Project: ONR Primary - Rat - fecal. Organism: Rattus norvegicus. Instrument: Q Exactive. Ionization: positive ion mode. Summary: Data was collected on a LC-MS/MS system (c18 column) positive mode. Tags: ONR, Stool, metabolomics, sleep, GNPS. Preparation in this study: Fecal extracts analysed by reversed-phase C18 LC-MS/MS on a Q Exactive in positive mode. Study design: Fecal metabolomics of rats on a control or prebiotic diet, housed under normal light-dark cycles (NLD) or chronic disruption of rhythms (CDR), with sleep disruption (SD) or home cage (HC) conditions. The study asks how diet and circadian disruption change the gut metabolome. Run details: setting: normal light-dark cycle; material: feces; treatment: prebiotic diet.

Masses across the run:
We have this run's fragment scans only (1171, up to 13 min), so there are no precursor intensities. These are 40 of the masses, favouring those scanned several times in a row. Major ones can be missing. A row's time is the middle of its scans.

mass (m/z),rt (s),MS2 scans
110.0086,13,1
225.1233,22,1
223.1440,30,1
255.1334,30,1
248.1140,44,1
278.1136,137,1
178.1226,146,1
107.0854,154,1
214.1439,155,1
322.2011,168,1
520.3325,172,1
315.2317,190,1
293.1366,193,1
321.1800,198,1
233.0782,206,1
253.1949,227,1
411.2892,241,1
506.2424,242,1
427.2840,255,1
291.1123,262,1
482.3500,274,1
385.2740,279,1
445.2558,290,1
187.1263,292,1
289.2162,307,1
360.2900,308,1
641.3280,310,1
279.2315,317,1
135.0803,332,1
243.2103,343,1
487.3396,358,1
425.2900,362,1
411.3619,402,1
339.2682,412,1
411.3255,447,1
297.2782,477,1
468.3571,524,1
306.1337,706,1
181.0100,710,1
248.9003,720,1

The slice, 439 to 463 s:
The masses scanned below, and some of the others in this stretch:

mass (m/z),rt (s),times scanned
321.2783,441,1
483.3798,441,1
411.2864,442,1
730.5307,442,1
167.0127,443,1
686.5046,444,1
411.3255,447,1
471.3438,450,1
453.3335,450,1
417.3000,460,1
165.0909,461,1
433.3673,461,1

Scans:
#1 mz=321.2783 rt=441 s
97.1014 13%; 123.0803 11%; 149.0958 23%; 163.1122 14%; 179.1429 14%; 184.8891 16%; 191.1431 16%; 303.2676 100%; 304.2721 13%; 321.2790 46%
Ion formula C21H37O2+; adduct and structure open. (p = 1.00).
Peak assignments: 321.2790 C21H37O2+ precursor | 303.2676 C21H35O+ loss of H2O | 191.1431 C13H19O+ | 179.1429 C12H19O+ | 163.1122 C11H15O+ | 149.0958 C10H13O+ | 123.0803 C8H11O+ | 97.1014 C7H13+

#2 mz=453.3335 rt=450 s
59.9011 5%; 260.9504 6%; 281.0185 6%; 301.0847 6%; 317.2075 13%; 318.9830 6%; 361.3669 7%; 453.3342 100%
Ion formula C28H46NaO3+; adduct and structure open. This ion alone may not settle the call.

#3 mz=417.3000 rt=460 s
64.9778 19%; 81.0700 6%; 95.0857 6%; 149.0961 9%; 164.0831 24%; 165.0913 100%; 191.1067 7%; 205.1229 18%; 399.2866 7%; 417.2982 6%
Ion formula C26H41O4+; adduct and structure open. (p = 0.98). Likely class: Prenol lipids.
Peak assignments: 417.2982 C26H41O4+ precursor | 205.1229 C13H17O2+ | 191.1067 C12H15O2+ | 165.0913 C10H13O2+ | 164.0831 C10H12O2+• | 149.0961 C10H13O+ | 95.0857 C7H11+ | 81.0700 C6H9+

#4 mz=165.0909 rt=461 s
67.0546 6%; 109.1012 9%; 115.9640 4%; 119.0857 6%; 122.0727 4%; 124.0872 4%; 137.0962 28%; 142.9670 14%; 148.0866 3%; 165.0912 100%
Ion formula C10H13O2+; adduct and structure open. Possibly formed in the source. (p = 0.99).
Peak assignments: 165.0912 C10H13O2+ precursor | 137.0962 C9H13O+ loss of CO | 122.0727 C8H10O+• | 119.0857 C9H11+ loss of CH2O2 | 109.1012 C8H13+ loss of C2O2 | 67.0546 C5H7+ loss of C5H6O2

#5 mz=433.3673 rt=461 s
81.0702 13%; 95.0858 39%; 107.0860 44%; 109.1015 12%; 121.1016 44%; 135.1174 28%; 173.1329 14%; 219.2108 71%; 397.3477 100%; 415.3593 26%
Ion formula C28H49O3+; adduct and structure open. (p = 0.99).
Peak assignments: 397.3477 C28H45O+ loss of 2 H2O | 219.2108 C16H27+ | 173.1329 C13H17+ | 135.1174 C10H15+ | 121.1016 C9H13+ | 109.1015 C8H13+ | 107.0860 C8H11+ | 95.0858 C7H11+ | 81.0702 C6H9+

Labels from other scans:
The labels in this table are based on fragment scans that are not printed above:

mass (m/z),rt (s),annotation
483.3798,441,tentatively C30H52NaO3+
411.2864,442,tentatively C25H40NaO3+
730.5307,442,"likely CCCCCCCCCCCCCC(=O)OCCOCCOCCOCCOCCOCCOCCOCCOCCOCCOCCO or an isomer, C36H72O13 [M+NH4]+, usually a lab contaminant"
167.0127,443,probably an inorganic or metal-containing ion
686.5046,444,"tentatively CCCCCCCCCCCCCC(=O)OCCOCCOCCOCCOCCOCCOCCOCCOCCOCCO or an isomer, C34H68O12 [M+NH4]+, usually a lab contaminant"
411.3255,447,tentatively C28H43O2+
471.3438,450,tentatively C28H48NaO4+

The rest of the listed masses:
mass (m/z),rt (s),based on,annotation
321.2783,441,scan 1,C21H37O2+
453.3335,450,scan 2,probably C28H46NaO3+
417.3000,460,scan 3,C26H41O4+
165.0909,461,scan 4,C10H13O2+
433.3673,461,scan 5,C28H49O3+